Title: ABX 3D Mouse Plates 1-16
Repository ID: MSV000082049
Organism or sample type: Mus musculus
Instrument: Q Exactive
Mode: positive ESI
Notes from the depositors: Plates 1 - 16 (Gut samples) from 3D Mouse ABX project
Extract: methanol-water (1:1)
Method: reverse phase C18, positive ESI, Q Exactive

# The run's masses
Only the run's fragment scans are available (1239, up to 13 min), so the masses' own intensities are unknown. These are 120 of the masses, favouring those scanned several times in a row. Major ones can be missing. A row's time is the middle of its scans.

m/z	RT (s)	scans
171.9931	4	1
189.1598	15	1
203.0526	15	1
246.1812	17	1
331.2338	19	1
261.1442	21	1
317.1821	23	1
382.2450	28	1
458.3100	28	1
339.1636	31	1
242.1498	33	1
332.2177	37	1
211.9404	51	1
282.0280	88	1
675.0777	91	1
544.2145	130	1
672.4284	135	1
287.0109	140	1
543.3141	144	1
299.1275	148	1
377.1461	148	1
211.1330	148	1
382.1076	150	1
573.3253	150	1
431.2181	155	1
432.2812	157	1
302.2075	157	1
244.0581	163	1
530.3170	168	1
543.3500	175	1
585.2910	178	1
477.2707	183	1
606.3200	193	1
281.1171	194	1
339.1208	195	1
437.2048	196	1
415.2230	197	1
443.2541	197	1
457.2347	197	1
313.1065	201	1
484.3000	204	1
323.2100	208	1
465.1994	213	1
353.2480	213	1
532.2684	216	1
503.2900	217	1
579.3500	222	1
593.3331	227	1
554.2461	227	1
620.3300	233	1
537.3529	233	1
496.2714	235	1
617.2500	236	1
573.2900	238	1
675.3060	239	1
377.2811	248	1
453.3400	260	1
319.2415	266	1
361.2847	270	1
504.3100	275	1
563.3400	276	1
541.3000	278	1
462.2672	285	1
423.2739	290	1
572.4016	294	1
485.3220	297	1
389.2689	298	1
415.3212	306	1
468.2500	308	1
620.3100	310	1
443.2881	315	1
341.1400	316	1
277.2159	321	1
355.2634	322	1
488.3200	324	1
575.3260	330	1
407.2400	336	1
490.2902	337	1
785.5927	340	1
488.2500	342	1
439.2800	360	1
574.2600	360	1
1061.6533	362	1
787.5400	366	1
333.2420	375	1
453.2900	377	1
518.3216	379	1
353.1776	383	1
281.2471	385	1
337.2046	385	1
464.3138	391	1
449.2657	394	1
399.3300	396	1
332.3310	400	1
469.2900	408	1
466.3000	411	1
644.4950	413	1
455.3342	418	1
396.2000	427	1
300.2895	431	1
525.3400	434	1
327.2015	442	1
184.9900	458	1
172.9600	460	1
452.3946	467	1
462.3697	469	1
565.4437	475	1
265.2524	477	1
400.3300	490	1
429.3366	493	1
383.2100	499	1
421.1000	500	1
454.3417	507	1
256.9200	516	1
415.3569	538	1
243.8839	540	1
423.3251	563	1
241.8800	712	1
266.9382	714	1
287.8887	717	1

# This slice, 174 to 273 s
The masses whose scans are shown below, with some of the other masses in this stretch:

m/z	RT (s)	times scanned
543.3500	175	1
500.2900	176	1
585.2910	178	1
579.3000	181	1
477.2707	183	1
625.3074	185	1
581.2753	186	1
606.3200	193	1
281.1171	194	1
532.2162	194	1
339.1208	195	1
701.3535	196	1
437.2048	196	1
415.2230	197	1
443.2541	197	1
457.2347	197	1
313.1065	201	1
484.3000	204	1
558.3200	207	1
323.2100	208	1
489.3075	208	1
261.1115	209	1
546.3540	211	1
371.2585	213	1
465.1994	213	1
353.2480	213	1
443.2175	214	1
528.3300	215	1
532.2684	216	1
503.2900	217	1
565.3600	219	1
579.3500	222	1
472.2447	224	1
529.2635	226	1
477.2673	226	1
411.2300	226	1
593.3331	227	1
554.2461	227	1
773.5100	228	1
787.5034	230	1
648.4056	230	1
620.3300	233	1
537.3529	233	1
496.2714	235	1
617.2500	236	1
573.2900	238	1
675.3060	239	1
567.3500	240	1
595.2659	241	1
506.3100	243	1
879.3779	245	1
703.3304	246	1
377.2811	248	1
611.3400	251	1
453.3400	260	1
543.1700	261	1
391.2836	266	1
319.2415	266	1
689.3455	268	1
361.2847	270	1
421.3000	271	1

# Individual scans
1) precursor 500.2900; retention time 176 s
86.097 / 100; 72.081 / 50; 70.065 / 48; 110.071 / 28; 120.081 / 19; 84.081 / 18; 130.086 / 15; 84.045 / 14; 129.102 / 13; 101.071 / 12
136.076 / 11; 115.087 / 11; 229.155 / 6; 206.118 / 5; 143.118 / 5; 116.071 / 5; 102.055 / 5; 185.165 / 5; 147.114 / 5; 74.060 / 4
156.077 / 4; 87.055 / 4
Best ion formula, uncertain: C23H42N5O5S+.
Assigned peaks: 70.065 = C4H8N+; 72.081 = C4H10N+; 74.060 = C3H8NO+; 84.045 = C4H6NO+; 84.081 = C5H10N+; 86.097 = C5H12N+; 87.055 = C3H7N2O+; 101.071 = C4H9N2O+; 102.055 = C4H8NO2+; 110.071 = C5H8N3+; 115.087 = C5H11N2O+; 116.071 = C5H10NO2+; 120.081 = C8H10N+; 129.102 = C6H13N2O+; 130.086 = C6H12NO2+; 136.076 = C8H10NO+; 143.118 = C7H15N2O+; 147.114 = C6H15N2O2+; 156.077 = C6H10N3O2+; 185.165 = C10H21N2O+; 206.118 = C12H16NO2+; 229.155 = C11H21N2O3+

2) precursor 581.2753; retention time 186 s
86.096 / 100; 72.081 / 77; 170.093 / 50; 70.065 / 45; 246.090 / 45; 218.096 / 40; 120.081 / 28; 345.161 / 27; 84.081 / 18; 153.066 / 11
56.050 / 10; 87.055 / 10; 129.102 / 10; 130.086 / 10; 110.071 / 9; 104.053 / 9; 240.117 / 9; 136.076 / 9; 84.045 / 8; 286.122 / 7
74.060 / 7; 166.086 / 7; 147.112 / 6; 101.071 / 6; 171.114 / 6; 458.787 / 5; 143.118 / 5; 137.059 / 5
By mass alone: 153.066 C7H9N2O2+, 147.112 C6H15N2O2+, 143.118 C7H15N2O+, 136.076 C8H10NO+, 129.102 C6H13N2O+, 120.081 C8H10N+, 110.071 C5H8N3+, 101.071 C4H9N2O+, 87.055 C3H7N2O+, 86.096 C5H12N+, 84.081 C5H10N+, 84.045 C4H6NO+, 74.060 C3H8NO+, 72.081 C4H10N+, 70.065 C4H8N+, 56.050 C3H6N+. No formula scored well. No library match.

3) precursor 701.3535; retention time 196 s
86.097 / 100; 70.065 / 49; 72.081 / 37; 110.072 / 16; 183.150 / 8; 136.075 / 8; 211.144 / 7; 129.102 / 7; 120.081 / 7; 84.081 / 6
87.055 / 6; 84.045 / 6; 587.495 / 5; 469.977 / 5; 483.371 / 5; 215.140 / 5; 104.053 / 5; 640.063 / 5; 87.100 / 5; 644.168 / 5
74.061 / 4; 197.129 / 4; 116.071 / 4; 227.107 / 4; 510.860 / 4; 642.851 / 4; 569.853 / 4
By mass alone: 129.102 C6H13N2O+, 120.081 C8H10N+, 87.055 C3H7N2O+, 86.097 C5H12N+, 84.081 C5H10N+, 84.045 C4H6NO+, 72.081 C4H10N+, 70.065 C4H8N+. Candidate ion formulas, none certain: C40H50FN4O4S+ 0.38; C37H51F2N4O5S+ 0.23; C40H53N4O3S2+ 0.12. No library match.

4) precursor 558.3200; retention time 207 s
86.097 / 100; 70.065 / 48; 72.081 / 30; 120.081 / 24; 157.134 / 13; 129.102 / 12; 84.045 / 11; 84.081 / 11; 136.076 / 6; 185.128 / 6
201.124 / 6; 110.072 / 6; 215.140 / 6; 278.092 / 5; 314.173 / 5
By mass alone: 157.134 C8H17N2O+, 136.076 C8H10NO+, 129.102 C6H13N2O+, 120.081 C8H10N+, 86.097 C5H12N+, 84.081 C5H10N+, 84.045 C4H6NO+, 72.081 C4H10N+, 70.065 C4H8N+. No formula scored well. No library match.

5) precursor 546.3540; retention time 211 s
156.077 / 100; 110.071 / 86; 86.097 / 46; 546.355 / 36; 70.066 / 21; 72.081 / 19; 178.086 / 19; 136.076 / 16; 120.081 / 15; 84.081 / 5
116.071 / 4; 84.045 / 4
Ion C30H48N3O6+, likely [M+H]+ of C30H47N3O6; structure open. Likely class: Steroids and steroid derivatives.
Chance of each structure for C30H47N3O6 [M+H]+: CC(CCC(=O)O)C1CCC2C3C(O)CC4CC(NC(Cc5cnc[nH]5)C(=O)O)CCC4(C)C3CC(O)C12C (21%); His-CA, CC(CCC(=O)NC(Cc1cnc[nH]1)C(=O)O)C1CCC2C3C(O)CC4CC(O)CCC4(C)C3CC(O)C12C (6%); none of these (73%)
Assigned peaks: 70.066 = C4H8N+; 72.081 = C4H10N+; 84.045 = C4H6NO+; 84.081 = C5H10N+; 86.097 = C5H12N+; 110.071 = C5H8N3+; 116.071 = C5H10NO2+; 120.081 = C8H10N+; 136.076 = C8H10NO+; 156.077 = C6H10N3O2+; 178.086 = C10H12NO2+; 546.355 = C30H48N3O6+ (precursor)

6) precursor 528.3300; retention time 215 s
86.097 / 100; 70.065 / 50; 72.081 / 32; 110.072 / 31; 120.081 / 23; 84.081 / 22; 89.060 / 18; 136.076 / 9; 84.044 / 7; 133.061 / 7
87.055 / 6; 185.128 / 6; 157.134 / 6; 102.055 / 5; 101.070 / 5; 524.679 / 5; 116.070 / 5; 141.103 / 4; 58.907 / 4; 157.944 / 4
By mass alone: 157.134 C8H17N2O+, 136.076 C8H10NO+, 120.081 C8H10N+, 110.072 C5H8N3+, 102.055 C4H8NO2+, 101.070 C4H9N2O+, 89.060 C4H9O2+, 87.055 C3H7N2O+, 86.097 C5H12N+, 84.081 C5H10N+, 84.044 C4H6NO+, 72.081 C4H10N+, 70.065 C4H8N+. No formula scored well. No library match.

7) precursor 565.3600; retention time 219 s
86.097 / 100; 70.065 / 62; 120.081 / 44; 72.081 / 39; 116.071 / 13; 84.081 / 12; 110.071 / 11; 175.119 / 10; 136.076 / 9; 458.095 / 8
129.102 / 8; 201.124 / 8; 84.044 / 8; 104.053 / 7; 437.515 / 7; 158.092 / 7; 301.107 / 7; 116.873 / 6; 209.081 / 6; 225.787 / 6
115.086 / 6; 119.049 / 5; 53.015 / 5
By mass alone: 158.092 C6H12N3O2+, 136.076 C8H10NO+, 129.102 C6H13N2O+, 120.081 C8H10N+, 116.071 C5H10NO2+, 115.086 C5H11N2O+, 110.071 C5H8N3+, 86.097 C5H12N+, 84.081 C5H10N+, 84.044 C4H6NO+, 72.081 C4H10N+, 70.065 C4H8N+. Candidate ion formulas, none certain: C29H49N4O7+ 0.14. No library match.

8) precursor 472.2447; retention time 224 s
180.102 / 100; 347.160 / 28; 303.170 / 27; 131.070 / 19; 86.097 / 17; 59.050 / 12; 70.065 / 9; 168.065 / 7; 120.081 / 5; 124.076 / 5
Best ion formula, uncertain: C25H34N3O6+. This ion alone may not settle the call.
Assigned peaks: 59.050 = C3H7O+; 70.065 = C4H8N+; 86.097 = C5H12N+; 120.081 = C8H10N+; 124.076 = C7H10NO+; 131.070 = C6H11O3+; 168.065 = C8H10NO3+; 180.102 = C10H14NO2+; 303.170 = C17H23N2O3+; 347.160 = C18H23N2O5+

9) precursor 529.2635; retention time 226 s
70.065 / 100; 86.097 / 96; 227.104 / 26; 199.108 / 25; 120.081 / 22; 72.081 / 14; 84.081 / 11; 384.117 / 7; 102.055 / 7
Ion C25H38N4NaO7+, likely [M+Na]+ of C25H38N4O7; structure open. This ion alone may not settle the call.
Assigned peaks: 70.065 = C4H8N+; 72.081 = C4H10N+; 84.081 = C5H10N+; 86.097 = C5H12N+; 102.055 = C4H8NO2+; 120.081 = C8H10N+; 199.108 = C9H15N2O3+; 384.117 = C17H19N3NaO6+

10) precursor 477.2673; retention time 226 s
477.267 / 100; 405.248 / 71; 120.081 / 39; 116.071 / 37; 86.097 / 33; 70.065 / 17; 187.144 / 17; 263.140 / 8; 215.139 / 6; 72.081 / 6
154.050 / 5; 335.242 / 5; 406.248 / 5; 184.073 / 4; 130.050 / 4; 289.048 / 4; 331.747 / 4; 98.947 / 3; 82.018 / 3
By mass alone: 154.050 C7H8NO3+, 130.050 C5H8NO3+, 120.081 C8H10N+, 116.071 C5H10NO2+, 86.097 C5H12N+, 72.081 C4H10N+, 70.065 C4H8N+. No formula scored well. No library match.

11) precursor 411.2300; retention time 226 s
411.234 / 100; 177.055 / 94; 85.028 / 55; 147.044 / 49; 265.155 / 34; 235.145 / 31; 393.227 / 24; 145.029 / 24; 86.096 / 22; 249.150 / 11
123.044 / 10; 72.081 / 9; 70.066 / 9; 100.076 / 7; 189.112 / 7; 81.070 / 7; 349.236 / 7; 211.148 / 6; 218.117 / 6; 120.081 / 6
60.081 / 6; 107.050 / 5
By mass alone: 123.044 C7H7O2+, 120.081 C8H10N+, 107.050 C7H7O+, 100.076 C5H10NO+, 86.096 C5H12N+, 85.028 C4H5O2+, 81.070 C6H9+, 72.081 C4H10N+, 70.066 C4H8N+, 60.081 C3H10N+. Candidate ion formulas, none certain: C21H35N2O4S+ 0.14. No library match.

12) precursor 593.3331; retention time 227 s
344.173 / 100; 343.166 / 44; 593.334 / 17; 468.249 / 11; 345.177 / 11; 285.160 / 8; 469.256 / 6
Ion C33H45N4O6+, likely [M+H]+ of C33H44N4O6; structure open. Likely class: Tetrapyrroles and derivatives.
Chance of each structure for C33H44N4O6 [M+H]+: CCC1=C(C)C(Cc2[nH]c(C=C3N=C(CC4NC(=O)C(C)C4CC)C(C)=C3CCC(=O)O)c(CCC(=O)O)c2C)NC1=O (in silico) (16%); none of these (84%)
Assigned peaks: 285.160 = C17H21N2O2+; 343.166 = C19H23N2O4+; 344.173 = C19H24N2O4+•; 468.249 = C26H34N3O5+; 593.334 = C33H45N4O6+ (precursor)

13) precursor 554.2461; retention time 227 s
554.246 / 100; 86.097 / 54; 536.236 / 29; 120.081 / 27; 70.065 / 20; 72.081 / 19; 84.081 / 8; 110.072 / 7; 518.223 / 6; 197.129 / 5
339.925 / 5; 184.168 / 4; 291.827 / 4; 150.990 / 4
Losses from the precursor: H2O to 536.236. By mass alone: 120.081 C8H10N+, 110.072 C5H8N3+, 86.097 C5H12N+, 84.081 C5H10N+, 72.081 C4H10N+, 70.065 C4H8N+. Candidate ion formulas, none certain: C30H34F2N3O5+ 0.17. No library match.

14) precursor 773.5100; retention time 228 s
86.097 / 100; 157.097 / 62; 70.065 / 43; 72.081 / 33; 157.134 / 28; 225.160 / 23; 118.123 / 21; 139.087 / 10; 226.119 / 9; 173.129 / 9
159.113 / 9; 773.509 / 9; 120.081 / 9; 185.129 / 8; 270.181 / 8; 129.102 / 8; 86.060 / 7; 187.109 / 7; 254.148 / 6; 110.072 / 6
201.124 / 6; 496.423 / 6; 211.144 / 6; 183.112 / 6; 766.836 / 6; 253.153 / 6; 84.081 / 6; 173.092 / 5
By mass alone: 173.129 C8H17N2O2+, 173.092 C7H13N2O3+, 159.113 C7H15N2O2+, 157.134 C8H17N2O+, 157.097 C7H13N2O2+, 139.087 C7H11N2O+, 129.102 C6H13N2O+, 120.081 C8H10N+, 118.123 C6H16NO+, 110.072 C5H8N3+, 86.097 C5H12N+, 86.060 C4H8NO+, 84.081 C5H10N+, 72.081 C4H10N+, 70.065 C4H8N+. No formula scored well. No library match.

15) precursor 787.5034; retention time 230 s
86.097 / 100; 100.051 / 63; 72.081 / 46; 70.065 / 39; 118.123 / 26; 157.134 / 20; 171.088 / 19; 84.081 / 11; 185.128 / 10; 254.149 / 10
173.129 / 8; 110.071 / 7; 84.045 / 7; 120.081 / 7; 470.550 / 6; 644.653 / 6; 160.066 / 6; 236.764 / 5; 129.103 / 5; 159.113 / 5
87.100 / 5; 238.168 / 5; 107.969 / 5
By mass alone: 173.129 C8H17N2O2+, 159.113 C7H15N2O2+, 157.134 C8H17N2O+, 129.103 C6H13N2O+, 120.081 C8H10N+, 118.123 C6H16NO+, 110.071 C5H8N3+, 100.051 C3H6N3O+, 86.097 C5H12N+, 84.081 C5H10N+, 84.045 C4H6NO+, 72.081 C4H10N+, 70.065 C4H8N+. No formula scored well. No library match.

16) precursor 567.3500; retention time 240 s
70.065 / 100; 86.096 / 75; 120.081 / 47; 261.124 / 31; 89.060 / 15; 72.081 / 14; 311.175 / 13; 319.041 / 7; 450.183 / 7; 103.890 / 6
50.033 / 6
Best ion formula, uncertain: C27H47N6O7+. This ion alone may not settle the call.
Assigned peaks: 70.065 = C4H8N+; 72.081 = C4H10N+; 86.096 = C5H12N+; 120.081 = C8H10N+; 261.124 = C14H17N2O3+; 311.175 = C19H23N2O2+

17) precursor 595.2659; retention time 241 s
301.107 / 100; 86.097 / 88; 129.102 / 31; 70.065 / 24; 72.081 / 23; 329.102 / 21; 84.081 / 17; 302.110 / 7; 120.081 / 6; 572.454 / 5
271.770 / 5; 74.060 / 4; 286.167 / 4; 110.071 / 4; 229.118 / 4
By mass alone: 129.102 C6H13N2O+, 120.081 C8H10N+, 86.097 C5H12N+, 84.081 C5H10N+, 72.081 C4H10N+, 70.065 C4H8N+. No formula scored well. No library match.

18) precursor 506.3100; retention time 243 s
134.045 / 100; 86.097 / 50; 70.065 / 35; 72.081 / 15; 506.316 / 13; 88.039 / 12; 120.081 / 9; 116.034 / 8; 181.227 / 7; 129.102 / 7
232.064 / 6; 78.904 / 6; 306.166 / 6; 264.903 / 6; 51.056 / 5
Best ion formula, uncertain: C28H44NO7+.
Assigned peaks: 70.065 = C4H8N+; 72.081 = C4H10N+; 86.097 = C5H12N+; 88.039 = C3H6NO2+; 116.034 = C4H6NO3+; 120.081 = C8H10N+; 134.045 = C4H8NO4+; 506.316 = C28H44NO7+ (precursor)

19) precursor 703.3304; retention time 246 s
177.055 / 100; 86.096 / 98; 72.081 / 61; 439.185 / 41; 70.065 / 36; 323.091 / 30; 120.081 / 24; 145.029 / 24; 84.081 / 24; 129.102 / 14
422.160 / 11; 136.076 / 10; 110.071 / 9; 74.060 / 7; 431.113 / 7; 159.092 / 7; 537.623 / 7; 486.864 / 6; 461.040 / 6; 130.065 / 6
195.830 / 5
Best ion formula, uncertain: C38H47N4O9+. This scan alone may not settle the call.
Assigned peaks: 70.065 = C4H8N+; 72.081 = C4H10N+; 74.060 = C3H8NO+; 84.081 = C5H10N+; 86.096 = C5H12N+; 110.071 = C5H8N3+; 120.081 = C8H10N+; 129.102 = C6H13N2O+; 130.065 = C9H8N+; 136.076 = C8H10NO+; 145.029 = C9H5O2+; 159.092 = C10H11N2+; 177.055 = C10H9O3+; 323.091 = C19H15O5+; 422.160 = C24H24NO6+; 431.113 = C25H19O7+; 439.185 = C24H27N2O6+

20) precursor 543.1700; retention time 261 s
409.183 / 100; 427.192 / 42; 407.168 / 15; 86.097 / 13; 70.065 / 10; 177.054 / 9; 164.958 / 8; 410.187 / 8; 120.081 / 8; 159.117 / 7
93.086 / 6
By mass alone: 159.117 C12H15+, 120.081 C8H10N+, 86.097 C5H12N+, 70.065 C4H8N+. No formula scored well. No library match.

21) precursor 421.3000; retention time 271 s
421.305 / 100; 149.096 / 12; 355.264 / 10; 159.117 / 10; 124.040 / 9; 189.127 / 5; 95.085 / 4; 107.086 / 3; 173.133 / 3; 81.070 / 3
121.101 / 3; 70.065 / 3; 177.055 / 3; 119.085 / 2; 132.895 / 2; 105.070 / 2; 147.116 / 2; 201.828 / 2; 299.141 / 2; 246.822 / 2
By mass alone: 173.133 C13H17+, 159.117 C12H15+, 149.096 C10H13O+, 147.116 C11H15+, 124.040 C6H6NO2+, 121.101 C9H13+, 119.085 C9H11+, 107.086 C8H11+, 105.070 C8H9+, 95.085 C7H11+, 81.070 C6H9+, 70.065 C4H8N+. No formula scored well. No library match.

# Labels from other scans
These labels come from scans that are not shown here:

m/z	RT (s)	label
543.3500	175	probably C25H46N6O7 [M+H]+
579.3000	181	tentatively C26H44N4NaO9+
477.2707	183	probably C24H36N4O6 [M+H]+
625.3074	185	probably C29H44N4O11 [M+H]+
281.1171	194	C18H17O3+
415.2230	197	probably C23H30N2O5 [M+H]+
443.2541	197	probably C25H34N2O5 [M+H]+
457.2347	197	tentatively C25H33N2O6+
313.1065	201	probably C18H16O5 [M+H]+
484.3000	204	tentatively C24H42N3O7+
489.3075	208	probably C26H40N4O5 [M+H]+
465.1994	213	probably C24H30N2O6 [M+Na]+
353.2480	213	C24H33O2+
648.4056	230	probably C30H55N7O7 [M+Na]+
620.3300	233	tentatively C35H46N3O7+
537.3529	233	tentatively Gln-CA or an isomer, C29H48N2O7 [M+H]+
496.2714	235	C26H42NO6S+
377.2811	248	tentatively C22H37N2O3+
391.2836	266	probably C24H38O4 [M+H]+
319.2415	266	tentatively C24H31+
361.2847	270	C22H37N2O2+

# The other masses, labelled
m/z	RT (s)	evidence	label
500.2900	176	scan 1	tentatively C23H42N5O5S+
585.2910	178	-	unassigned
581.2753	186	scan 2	unassigned
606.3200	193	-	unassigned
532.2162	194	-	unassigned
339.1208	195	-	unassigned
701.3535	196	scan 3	unassigned
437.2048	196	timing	probably [M+Na]+ of the molecule that gives 415.2230 (C23H30N2O5)
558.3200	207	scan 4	unassigned
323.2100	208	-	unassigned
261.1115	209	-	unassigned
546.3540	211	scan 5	probably C30H47N3O6 [M+H]+
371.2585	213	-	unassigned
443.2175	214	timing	probably [M+H]+ of the molecule that gives 465.1994 (C24H30N2O6)
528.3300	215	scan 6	unassigned
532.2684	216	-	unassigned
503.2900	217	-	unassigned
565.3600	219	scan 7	unassigned
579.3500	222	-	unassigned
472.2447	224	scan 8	tentatively C25H34N3O6+
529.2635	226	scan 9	probably C25H38N4O7 [M+Na]+
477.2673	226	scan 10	unassigned
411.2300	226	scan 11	unassigned
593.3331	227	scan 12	probably C33H44N4O6 [M+H]+
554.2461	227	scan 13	unassigned
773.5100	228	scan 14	unassigned
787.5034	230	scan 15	unassigned
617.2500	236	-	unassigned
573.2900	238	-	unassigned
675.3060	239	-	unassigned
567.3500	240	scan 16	tentatively C27H47N6O7+
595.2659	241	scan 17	unassigned
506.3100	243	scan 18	tentatively C28H44NO7+
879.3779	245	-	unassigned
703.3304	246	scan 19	tentatively C38H47N4O9+
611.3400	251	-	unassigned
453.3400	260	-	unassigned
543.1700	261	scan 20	unassigned
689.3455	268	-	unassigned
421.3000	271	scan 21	unassigned

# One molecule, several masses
- At 197 s, 2 masses probably come from one molecule, C23H30N2O5: 415.2230 [M+H]+ and 437.2048 [M+Na]+.
- At 213 s, 2 masses probably come from one molecule, C24H30N2O6: 465.1994 [M+Na]+ and 443.2175 [M+H]+.